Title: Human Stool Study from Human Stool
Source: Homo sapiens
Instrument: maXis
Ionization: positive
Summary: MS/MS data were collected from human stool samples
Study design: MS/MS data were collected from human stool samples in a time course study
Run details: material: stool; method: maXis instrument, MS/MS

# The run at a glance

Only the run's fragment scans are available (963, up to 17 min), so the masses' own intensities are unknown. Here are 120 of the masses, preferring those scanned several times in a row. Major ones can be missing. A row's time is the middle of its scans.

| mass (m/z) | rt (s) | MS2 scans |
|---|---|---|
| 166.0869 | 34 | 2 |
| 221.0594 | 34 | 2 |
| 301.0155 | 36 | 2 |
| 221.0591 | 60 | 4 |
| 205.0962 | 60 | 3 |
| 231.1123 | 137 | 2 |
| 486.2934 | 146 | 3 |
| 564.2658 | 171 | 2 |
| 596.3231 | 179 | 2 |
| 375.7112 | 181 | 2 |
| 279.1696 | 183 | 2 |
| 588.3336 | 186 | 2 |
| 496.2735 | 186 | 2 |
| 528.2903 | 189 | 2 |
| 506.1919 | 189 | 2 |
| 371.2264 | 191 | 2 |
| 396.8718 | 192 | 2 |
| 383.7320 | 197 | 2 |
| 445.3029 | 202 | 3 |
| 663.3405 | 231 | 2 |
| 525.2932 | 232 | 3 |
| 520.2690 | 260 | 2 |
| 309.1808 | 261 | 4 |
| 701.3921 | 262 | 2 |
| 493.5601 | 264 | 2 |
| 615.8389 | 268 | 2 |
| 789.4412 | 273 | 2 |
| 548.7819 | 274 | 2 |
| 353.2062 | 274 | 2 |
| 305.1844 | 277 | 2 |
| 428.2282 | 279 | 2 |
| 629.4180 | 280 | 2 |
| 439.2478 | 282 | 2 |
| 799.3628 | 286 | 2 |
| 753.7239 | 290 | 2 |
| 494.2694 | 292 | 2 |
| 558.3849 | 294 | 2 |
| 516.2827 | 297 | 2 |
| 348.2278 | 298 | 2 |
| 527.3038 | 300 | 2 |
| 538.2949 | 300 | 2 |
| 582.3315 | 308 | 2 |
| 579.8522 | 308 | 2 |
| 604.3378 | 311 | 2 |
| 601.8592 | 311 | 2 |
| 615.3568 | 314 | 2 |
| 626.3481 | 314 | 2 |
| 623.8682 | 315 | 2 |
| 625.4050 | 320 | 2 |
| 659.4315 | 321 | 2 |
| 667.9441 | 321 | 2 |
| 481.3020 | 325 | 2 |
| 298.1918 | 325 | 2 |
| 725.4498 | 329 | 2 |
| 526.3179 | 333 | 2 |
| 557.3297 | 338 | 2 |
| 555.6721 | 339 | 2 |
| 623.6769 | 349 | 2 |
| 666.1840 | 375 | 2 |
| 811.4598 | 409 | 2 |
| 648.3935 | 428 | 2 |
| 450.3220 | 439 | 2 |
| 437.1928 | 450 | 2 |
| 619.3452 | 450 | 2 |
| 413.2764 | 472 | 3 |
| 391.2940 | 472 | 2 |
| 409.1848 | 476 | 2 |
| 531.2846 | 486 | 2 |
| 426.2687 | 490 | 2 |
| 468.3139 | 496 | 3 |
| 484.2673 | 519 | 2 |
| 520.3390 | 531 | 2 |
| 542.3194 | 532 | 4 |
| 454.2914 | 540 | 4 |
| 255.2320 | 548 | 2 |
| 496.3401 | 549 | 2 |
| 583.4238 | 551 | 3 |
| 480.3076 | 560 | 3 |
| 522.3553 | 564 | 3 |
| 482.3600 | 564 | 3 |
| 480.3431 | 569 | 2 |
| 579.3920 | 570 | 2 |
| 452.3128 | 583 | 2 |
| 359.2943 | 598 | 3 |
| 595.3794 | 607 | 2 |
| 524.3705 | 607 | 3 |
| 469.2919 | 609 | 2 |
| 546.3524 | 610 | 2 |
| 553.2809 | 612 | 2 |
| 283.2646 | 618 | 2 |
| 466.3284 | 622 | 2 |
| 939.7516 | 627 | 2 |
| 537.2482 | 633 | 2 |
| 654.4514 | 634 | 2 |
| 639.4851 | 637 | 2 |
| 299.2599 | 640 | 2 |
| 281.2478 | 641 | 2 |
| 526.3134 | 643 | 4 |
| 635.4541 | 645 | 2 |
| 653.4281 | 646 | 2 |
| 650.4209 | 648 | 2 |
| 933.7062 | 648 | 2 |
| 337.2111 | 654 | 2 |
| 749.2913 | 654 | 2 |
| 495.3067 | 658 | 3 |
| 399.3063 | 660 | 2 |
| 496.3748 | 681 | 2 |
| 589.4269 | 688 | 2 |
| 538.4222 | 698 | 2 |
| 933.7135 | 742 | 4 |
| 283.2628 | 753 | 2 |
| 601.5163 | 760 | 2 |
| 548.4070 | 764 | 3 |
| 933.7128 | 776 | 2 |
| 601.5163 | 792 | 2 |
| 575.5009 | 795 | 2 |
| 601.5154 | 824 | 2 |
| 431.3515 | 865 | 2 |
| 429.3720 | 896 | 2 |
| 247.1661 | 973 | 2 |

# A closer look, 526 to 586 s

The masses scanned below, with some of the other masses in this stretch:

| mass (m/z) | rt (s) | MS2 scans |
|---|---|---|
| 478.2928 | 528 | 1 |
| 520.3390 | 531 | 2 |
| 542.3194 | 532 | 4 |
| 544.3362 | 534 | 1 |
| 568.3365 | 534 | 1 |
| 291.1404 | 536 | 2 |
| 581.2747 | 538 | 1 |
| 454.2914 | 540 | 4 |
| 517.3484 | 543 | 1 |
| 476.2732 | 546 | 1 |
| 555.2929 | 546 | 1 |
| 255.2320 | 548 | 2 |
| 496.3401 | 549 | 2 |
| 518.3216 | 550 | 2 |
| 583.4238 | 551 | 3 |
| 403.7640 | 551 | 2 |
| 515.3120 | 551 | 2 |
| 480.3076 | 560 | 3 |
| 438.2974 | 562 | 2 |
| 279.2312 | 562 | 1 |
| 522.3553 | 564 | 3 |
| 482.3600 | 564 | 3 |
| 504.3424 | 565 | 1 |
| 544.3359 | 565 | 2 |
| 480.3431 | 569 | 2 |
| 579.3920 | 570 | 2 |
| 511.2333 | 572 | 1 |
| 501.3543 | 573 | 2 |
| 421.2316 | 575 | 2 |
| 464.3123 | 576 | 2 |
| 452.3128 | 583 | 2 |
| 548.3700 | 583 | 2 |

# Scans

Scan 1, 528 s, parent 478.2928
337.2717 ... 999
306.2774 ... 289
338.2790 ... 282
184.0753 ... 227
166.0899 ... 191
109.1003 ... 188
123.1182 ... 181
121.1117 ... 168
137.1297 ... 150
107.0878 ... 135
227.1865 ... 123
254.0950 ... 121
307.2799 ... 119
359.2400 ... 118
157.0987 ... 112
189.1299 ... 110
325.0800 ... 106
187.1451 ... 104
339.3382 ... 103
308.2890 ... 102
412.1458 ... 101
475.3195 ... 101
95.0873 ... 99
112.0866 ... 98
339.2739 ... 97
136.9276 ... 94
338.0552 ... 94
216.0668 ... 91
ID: Best ion formula, uncertain: C23H45NO7P+. Confidence 0.80.
Peak assignments: 95.0873 = C7H11+; 107.0878 = C8H11+; 109.1003 = C8H13+; 123.1182 = C9H15+; 189.1299 = C13H17O+; 216.0668 = C12H10NO3+; 306.2774 = C20H36NO+; 337.2717 = C21H37O3+; 338.2790 = C17H41NO3P+

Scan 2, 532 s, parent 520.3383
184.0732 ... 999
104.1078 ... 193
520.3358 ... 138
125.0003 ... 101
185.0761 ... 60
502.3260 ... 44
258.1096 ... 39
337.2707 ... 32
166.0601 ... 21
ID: Lipid: LPC 18:2 (C26H50NO7P, [M+H]+).
Peak assignments: 104.1078 = C5H14NO+; 125.0003 = C2H6O4P+; 184.0732 = C5H15NO4P+; 502.3260 = C26H49NO6P+ loss of H2O; 520.3358 = C26H51NO7P+ (precursor)

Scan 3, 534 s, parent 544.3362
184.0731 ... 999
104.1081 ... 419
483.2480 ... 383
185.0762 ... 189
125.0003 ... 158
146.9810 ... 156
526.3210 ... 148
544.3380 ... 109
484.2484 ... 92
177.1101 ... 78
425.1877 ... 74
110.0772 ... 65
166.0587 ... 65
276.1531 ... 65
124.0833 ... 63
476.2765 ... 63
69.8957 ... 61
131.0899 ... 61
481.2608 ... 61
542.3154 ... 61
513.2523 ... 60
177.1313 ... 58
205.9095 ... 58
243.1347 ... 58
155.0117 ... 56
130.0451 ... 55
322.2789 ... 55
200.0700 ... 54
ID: A weak lead: LPC 20:4, C28H50NO7P, [M+H]+. Confidence 0.59.
Peak assignments: 104.1081 = C5H14NO+; 125.0003 = C2H6O4P+; 184.0731 = C5H15NO4P+; 243.1347 = C9H24O5P+; 476.2765 = C23H43NO7P+ loss of C5H8; 544.3380 = C28H51NO7P+ (precursor)

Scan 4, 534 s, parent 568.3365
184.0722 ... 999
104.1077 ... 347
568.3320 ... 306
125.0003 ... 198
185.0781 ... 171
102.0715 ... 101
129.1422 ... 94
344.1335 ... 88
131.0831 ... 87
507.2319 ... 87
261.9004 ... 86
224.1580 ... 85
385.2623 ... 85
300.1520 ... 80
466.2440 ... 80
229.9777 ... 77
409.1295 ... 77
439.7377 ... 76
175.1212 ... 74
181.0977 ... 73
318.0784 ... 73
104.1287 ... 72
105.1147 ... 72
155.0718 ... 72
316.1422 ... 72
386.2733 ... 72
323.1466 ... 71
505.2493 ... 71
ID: LPC 22:6, C30H50NO7P, [M+H]+; lysophosphatidylcholine by its class-specific fragments.
Peak assignments: 104.1077 = C5H14NO+; 125.0003 = C2H6O4P+; 155.0718 = C8H11O3+; 181.0977 = C7H18O3P+; 184.0722 = C5H15NO4P+; 318.0784 = C12H17NO7P+; 386.2733 = C24H36NO3+

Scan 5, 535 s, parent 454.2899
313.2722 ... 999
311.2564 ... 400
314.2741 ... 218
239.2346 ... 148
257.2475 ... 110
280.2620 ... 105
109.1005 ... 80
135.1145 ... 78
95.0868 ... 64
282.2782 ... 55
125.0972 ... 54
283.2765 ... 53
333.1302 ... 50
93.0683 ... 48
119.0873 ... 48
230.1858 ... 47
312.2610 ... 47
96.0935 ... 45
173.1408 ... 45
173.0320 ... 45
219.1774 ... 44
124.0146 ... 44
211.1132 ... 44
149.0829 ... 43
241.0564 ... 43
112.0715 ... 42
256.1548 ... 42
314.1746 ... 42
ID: Level 3: LPE 16:0 | C21H44NO7P | [M+H]+.
Peak assignments: 93.0683 = C7H9+; 95.0868 = C7H11+; 109.1005 = C8H13+; 119.0873 = C9H11+; 124.0146 = C2H7NO3P+; 125.0972 = C8H13O+; 149.0829 = C6H13O4+; 211.1132 = C15H15O+; 219.1774 = C15H23O+; 257.2475 = C16H33O2+; 280.2620 = C18H34NO+; 282.2782 = C18H36NO+; 311.2564 = C19H35O3+; 313.2722 = C19H37O3+; 314.1746 = C12H29NO6P+

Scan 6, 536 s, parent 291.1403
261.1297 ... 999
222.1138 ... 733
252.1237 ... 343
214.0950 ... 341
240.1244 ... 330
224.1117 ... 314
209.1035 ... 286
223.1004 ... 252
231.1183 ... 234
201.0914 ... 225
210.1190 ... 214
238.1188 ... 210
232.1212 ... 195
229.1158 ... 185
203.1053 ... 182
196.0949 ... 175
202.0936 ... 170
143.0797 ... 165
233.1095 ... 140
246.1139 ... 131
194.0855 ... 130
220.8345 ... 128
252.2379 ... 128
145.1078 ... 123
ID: Precursor loses CH2O to 261.1297, C2H4O2 to 231.1183.

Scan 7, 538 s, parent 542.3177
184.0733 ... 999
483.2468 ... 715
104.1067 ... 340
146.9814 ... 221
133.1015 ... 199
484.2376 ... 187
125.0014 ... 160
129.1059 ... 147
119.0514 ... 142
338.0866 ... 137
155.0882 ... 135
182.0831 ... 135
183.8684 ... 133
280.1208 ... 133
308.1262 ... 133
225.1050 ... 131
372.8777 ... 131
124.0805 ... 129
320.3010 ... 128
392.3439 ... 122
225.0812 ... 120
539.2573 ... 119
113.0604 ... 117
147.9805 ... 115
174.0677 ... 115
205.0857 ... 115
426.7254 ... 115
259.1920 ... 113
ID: Elutes with scan 2, and the two masses fit one molecule, C26H50NO7P, as [M+H]+ there and [M+Na]+ here. That would make the ion C26H50NNaO7P+.
Peak assignments: 104.1067 = C5H14NO+; 113.0604 = C6H9O2+; 119.0514 = C8H7O+; 133.1015 = C10H13+; 146.9814 = C2H5NaO4P+; 147.9805 = C3H3NO4P+; 182.0831 = C9H12NO3+; 259.1920 = C14H27O4+; 483.2468 = C23H41NaO7P+ loss of C3H9N

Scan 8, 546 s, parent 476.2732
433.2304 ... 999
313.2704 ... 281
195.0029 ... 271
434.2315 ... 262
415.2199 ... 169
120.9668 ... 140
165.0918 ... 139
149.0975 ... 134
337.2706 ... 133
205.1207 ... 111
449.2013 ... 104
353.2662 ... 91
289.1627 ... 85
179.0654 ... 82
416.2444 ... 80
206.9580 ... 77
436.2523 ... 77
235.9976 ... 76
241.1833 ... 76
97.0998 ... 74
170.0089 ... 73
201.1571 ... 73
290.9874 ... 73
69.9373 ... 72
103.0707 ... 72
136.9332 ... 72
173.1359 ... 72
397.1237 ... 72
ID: A weak lead: LPE 16:0, C21H44NO7P, [M+Na]+. Confidence 0.53.
Peak assignments: 97.0998 = C7H13+; 149.0975 = C10H13O+; 165.0918 = C10H13O2+; 195.0029 = C3H9NaO6P+; 337.2706 = C19H38NaO3+; 353.2662 = C19H38NaO4+; 415.2199 = C19H37NaO6P+ loss of C2H7NO; 433.2304 = C19H39NaO7P+ loss of C2H5N

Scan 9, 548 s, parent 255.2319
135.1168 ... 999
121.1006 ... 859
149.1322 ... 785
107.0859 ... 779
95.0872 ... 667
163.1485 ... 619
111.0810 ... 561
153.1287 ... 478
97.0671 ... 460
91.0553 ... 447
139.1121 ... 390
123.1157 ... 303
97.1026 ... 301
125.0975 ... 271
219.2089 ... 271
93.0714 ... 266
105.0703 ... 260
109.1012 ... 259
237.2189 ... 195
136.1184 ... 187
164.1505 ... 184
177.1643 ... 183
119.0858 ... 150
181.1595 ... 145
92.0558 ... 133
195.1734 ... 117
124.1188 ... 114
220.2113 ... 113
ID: Ion formula C16H31O2+; adduct and structure open. Confidence 1.00.
Peak assignments: 91.0553 = C7H7+; 93.0714 = C7H9+; 95.0872 = C7H11+; 97.1026 = C7H13+; 105.0703 = C8H9+; 107.0859 = C8H11+; 109.1012 = C8H13+; 111.0810 = C7H11O+; 119.0858 = C9H11+; 121.1006 = C9H13+; 123.1157 = C9H15+; 125.0975 = C8H13O+; 135.1168 = C10H15+; 139.1121 = C9H15O+; 153.1287 = C10H17O+; 177.1643 = C13H21+; 181.1595 = C12H21O+ loss of C4H10O; 195.1734 = C13H23O+ loss of C3H8O

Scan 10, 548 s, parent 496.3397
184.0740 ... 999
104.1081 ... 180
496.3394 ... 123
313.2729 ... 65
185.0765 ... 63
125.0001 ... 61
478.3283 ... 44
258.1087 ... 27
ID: lysophosphatidylcholine; LPC 16:0; C24H50NO7P; [M+H]+. Branching and the place of the chain on the backbone are not determined.
Peak assignments: 104.1081 = C5H14NO+; 125.0001 = C2H6O4P+; 184.0740 = C5H15NO4P+; 313.2729 = C19H37O3+; 478.3283 = C24H49NO6P+ loss of H2O; 496.3394 = C24H51NO7P+ (precursor)

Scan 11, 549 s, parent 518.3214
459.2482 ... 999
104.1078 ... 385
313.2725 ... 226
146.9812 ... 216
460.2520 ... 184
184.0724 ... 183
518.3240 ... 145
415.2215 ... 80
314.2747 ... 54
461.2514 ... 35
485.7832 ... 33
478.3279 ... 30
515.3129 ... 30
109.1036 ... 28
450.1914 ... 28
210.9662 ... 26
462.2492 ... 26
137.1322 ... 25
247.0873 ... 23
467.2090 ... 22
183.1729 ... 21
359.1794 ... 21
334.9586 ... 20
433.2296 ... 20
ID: Comes out with scan 10, and the two masses fit one molecule, C24H50NO7P, as [M+H]+ there and [M+Na]+ here. Lipid LPC 16:0 (C24H50NO7P, [M+Na]+); chains and positions are not fixed. Confidence 0.94.
Peak assignments: 104.1078 = C5H14NO+; 146.9812 = C2H5NaO4P+; 313.2725 = C19H37O3+; 415.2215 = C19H37NaO6P+; 459.2482 = C21H41NaO7P+ loss of C3H9N; 518.3240 = C24H50NNaO7P+ (precursor)

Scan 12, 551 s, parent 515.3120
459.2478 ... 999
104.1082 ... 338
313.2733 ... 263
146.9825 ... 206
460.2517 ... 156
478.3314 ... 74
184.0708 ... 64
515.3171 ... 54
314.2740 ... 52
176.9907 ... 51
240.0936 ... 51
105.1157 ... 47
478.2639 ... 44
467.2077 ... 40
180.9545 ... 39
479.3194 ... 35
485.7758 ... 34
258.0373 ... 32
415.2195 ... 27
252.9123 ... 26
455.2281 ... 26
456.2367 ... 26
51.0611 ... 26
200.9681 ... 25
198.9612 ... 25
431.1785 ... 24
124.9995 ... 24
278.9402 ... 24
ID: Precursor loses C4H8 to 459.2478. Low-mass fragments fit 104.1082 C5H14NO+. Possible markers: 104.1082 (choline).

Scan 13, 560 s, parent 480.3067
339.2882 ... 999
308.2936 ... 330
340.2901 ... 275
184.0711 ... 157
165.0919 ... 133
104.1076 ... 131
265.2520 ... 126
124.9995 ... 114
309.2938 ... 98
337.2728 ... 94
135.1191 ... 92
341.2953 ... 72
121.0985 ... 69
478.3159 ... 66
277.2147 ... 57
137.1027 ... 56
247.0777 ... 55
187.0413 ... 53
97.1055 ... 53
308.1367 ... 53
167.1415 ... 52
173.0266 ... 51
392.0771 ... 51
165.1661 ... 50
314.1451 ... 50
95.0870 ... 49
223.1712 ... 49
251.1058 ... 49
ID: Ion formula C23H47NO7P+; adduct and structure open. Confidence 0.97. Class: Glycerophospholipids.
Peak assignments: 95.0870 = C7H11+; 104.1076 = C5H14NO+; 124.9995 = C2H6O4P+; 135.1191 = C10H15+; 165.0919 = C10H13O2+; 165.1661 = C12H21+; 187.0413 = C11H7O3+; 223.1712 = C14H23O2+; 265.2520 = C18H33O+; 308.2936 = C20H38NO+; 337.2728 = C21H37O3+; 339.2882 = C21H39O3+

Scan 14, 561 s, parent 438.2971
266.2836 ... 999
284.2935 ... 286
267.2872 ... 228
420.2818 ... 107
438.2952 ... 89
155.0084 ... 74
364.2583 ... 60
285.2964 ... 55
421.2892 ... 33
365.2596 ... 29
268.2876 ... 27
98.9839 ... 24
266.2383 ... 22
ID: Likely formula C21H44NO6P ([M+H]+, ion C21H45NO6P+). Confidence 0.98.
Peak assignments: 266.2836 = C18H36N+; 284.2935 = C18H38NO+; 364.2583 = C18H39NO4P+ loss of C3H6O2; 438.2952 = C21H45NO6P+ (precursor)

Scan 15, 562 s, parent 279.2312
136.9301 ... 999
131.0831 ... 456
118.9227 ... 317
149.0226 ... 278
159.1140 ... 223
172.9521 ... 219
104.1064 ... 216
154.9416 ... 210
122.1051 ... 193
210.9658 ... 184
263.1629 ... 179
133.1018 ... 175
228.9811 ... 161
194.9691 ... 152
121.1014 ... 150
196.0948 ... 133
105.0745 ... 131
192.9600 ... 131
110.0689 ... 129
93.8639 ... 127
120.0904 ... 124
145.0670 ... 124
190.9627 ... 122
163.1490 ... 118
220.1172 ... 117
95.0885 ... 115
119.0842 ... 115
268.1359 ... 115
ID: Ion formula C18H31O2+; adduct and structure open. This scan alone may not settle the call. Much of the strong signal is not assigned to this ion.

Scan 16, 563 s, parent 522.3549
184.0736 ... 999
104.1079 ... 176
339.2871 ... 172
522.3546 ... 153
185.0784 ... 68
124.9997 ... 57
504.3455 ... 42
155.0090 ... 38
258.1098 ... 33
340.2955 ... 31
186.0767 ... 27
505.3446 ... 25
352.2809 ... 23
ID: LPC 18:1, C26H52NO7P, [M+H]+; lysophosphatidylcholine by its class-specific fragments. The chain is known only by its carbons and double bonds.
Peak assignments: 104.1079 = C5H14NO+; 124.9997 = C2H6O4P+; 184.0736 = C5H15NO4P+; 339.2871 = C21H39O3+; 504.3455 = C26H51NO6P+ loss of H2O; 522.3546 = C26H53NO7P+ (precursor)

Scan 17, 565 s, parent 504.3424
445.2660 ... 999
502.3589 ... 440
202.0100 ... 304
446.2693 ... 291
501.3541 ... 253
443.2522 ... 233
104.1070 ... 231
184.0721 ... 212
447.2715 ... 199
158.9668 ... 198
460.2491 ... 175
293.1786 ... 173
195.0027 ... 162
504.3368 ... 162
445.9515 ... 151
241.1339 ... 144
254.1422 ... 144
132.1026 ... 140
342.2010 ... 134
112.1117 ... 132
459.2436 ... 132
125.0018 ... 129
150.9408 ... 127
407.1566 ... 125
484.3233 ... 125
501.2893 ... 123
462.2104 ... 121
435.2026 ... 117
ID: Ion formula C26H51NO6P+; adduct and structure open. This ion alone may not settle the call. Much of the strong signal is not assigned to this ion.

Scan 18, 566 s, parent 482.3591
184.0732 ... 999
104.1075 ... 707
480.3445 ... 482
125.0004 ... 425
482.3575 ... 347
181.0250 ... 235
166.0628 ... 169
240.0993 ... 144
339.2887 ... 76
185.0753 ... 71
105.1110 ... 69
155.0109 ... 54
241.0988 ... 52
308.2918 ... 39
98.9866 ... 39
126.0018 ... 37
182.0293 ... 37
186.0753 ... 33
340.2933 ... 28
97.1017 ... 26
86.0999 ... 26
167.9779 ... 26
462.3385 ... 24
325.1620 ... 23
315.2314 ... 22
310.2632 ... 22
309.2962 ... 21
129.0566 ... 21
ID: Probably LPC O-16:0, C24H52NO6P, as [M+H]+. Confidence 0.74.
Peak assignments: 104.1075 = C5H14NO+; 125.0004 = C2H6O4P+; 155.0109 = C3H8O5P+; 166.0628 = C5H13NO3P+; 181.0250 = C5H10O5P+; 184.0732 = C5H15NO4P+; 240.0993 = C8H19NO5P+; 241.0988 = C12H18O3P+; 339.2887 = C21H39O3+; 482.3575 = C24H53NO6P+ (precursor)

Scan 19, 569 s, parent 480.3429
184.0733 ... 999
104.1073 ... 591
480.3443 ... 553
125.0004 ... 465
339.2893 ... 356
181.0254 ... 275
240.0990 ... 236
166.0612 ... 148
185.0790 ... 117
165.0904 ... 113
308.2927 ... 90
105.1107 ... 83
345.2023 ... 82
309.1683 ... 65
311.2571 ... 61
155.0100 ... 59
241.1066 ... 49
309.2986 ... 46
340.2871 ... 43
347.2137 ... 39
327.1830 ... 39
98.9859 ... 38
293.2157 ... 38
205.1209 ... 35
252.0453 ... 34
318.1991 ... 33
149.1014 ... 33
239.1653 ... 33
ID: Likely formula C24H50NO6P ([M+H]+, ion C24H51NO6P+). Confidence 0.94.
Peak assignments: 104.1073 = C5H14NO+; 125.0004 = C2H6O4P+; 155.0100 = C3H8O5P+; 165.0904 = C10H13O2+; 181.0254 = C5H10O5P+; 184.0733 = C5H15NO4P+; 240.0990 = C8H19NO5P+; 308.2927 = C20H38NO+; 311.2571 = C19H35O3+; 339.2893 = C21H39O3+; 340.2871 = C20H38NO3+; 480.3443 = C24H51NO6P+ (precursor)

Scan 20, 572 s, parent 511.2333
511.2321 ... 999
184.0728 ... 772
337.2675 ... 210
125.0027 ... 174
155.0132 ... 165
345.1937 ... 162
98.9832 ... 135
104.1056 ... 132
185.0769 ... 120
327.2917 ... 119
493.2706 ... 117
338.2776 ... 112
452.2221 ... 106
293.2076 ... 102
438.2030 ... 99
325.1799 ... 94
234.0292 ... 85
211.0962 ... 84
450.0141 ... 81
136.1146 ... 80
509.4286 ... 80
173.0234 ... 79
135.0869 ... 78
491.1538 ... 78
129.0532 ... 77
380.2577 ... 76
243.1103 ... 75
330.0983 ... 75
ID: Low-mass fragments fit 104.1056 C5H14NO+. Possible markers: 104.1056 (choline).

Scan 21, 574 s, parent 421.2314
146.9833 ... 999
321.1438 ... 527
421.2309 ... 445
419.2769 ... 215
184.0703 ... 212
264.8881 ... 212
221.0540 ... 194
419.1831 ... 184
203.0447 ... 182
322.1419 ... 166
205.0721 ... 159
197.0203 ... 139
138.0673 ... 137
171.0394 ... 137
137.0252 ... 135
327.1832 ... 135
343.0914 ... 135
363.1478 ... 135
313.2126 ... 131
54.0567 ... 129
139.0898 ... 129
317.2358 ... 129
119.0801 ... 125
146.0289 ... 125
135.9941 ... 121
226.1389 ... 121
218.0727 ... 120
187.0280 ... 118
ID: [M+Na]+ of C18H39O7P; best candidate, uncertain: Tri(butoxyethyl)phosphate, CCCCOCCOP(=O)(OCCOCCCC)OCCOCCCC. Confidence 0.58.
Structure candidates for C18H39O7P [M+Na]+, most likely first: Tri(butoxyethyl)phosphate, CCCCOCCOP(=O)(OCCOCCCC)OCCOCCCC (0.64); not listed (0.36)
Peak assignments: 137.0252 = C7H5O3+; 203.0447 = C6H13NaO4P+; 313.2126 = C14H34O5P+; 321.1438 = C12H27NaO6P+; 421.2309 = C18H39NaO7P+ (precursor)

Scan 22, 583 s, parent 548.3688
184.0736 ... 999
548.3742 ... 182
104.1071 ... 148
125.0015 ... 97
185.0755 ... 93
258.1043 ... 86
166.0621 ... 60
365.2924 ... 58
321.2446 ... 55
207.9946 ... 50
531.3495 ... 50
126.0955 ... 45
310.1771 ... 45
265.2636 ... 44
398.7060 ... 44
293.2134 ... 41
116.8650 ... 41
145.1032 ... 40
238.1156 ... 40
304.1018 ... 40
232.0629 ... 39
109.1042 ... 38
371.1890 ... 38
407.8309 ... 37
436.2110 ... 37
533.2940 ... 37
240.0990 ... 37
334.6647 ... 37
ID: [M+H]+ of LPC 20:2, C28H54NO7P (rule-based lipid annotation). Double-bond position and branching are not determined.
Peak assignments: 104.1071 = C5H14NO+; 125.0015 = C2H6O4P+; 145.1032 = C11H13+; 166.0621 = C5H13NO3P+; 184.0736 = C5H15NO4P+; 293.2134 = C18H29O3+; 310.1771 = C13H29NO5P+; 321.2446 = C20H33O3+; 531.3495 = C28H52O7P+ loss of NH3; 548.3742 = C28H55NO7P+ (precursor)

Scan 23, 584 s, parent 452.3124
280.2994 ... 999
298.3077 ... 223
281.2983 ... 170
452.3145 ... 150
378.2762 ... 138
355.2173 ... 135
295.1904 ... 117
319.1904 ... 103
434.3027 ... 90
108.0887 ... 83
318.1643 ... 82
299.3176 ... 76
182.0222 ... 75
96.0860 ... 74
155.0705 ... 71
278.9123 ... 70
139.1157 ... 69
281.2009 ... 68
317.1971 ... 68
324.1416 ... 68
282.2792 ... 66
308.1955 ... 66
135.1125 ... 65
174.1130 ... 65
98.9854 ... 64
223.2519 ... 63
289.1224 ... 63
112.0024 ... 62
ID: Best ion formula, uncertain: C22H47NO6P+. Confidence 0.76.
Peak assignments: 98.9854 = H4O4P+; 112.0024 = C4H2NO3+; 155.0705 = C8H11O3+; 174.1130 = C8H16NO3+; 280.2994 = C19H38N+; 282.2792 = C18H36NO+; 378.2762 = C19H41NO4P+ loss of C3H6O2; 434.3027 = C22H45NO5P+ loss of H2O; 452.3145 = C22H47NO6P+ (precursor)

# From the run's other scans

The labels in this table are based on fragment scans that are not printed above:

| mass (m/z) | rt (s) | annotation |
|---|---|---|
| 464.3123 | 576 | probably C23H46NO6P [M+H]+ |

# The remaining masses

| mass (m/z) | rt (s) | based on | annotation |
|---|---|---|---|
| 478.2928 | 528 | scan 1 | tentatively C23H45NO7P+ |
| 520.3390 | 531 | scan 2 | LPC 18:2, C26H50NO7P [M+H]+ |
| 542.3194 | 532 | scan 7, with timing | probably [M+Na]+ of the molecule that gives 520.3390 (LPC 18:2) |
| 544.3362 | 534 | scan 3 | tentatively LPC 20:4, C28H50NO7P [M+H]+ |
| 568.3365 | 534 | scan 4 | LPC 22:6, C30H50NO7P [M+H]+ |
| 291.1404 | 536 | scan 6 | unknown |
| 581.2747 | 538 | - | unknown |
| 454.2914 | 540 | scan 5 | LPE 16:0, C21H44NO7P [M+H]+ |
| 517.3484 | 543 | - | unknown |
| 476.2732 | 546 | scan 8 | tentatively LPE 16:0, C21H44NO7P [M+Na]+ |
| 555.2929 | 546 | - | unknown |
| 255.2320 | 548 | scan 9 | C16H31O2+ |
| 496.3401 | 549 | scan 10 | LPC 16:0, C24H50NO7P [M+H]+ |
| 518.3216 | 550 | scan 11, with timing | probably [M+Na]+ of the molecule that gives 496.3401 (LPC 16:0) |
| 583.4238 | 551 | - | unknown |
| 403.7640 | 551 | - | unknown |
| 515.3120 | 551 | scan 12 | unknown |
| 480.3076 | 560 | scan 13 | C23H47NO7P+ |
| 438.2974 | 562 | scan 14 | probably C21H44NO6P [M+H]+ |
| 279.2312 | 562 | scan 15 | probably C18H31O2+ (the spectrum may be mixed) |
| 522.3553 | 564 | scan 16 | LPC 18:1, C26H52NO7P [M+H]+ |
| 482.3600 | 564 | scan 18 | likely LPC O-16:0, C24H52NO6P [M+H]+ |
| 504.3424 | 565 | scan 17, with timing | probably C26H51NO6P+ (the spectrum may be mixed), though it may just be [M+Na]+ of the molecule that gives 482.3600 (likely LPC O-16:0) |
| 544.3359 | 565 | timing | probably [M+Na]+ of the molecule that gives 522.3553 (LPC 18:1) |
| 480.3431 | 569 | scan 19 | probably C24H50NO6P [M+H]+ |
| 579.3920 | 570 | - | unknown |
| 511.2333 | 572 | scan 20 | unknown |
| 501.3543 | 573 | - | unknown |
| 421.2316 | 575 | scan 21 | tentatively Tri(butoxyethyl)phosphate, C18H39O7P [M+Na]+, usually a lab contaminant |
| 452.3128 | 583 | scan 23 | tentatively C22H47NO6P+ |
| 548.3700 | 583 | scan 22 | LPC 20:2, C28H54NO7P [M+H]+ |

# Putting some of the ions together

- At 531 s, 2 masses probably come from one molecule, LPC 18:2 (C26H50NO7P): 520.3390 [M+H]+ and 542.3194 [M+Na]+.
- At 549 s, 2 masses probably come from one molecule, LPC 16:0 (C24H50NO7P): 496.3401 [M+H]+ and 518.3216 [M+Na]+.
- At 564 s, 2 masses probably come from one molecule, LPC 18:1 (C26H52NO7P): 522.3553 [M+H]+ and 544.3359 [M+Na]+.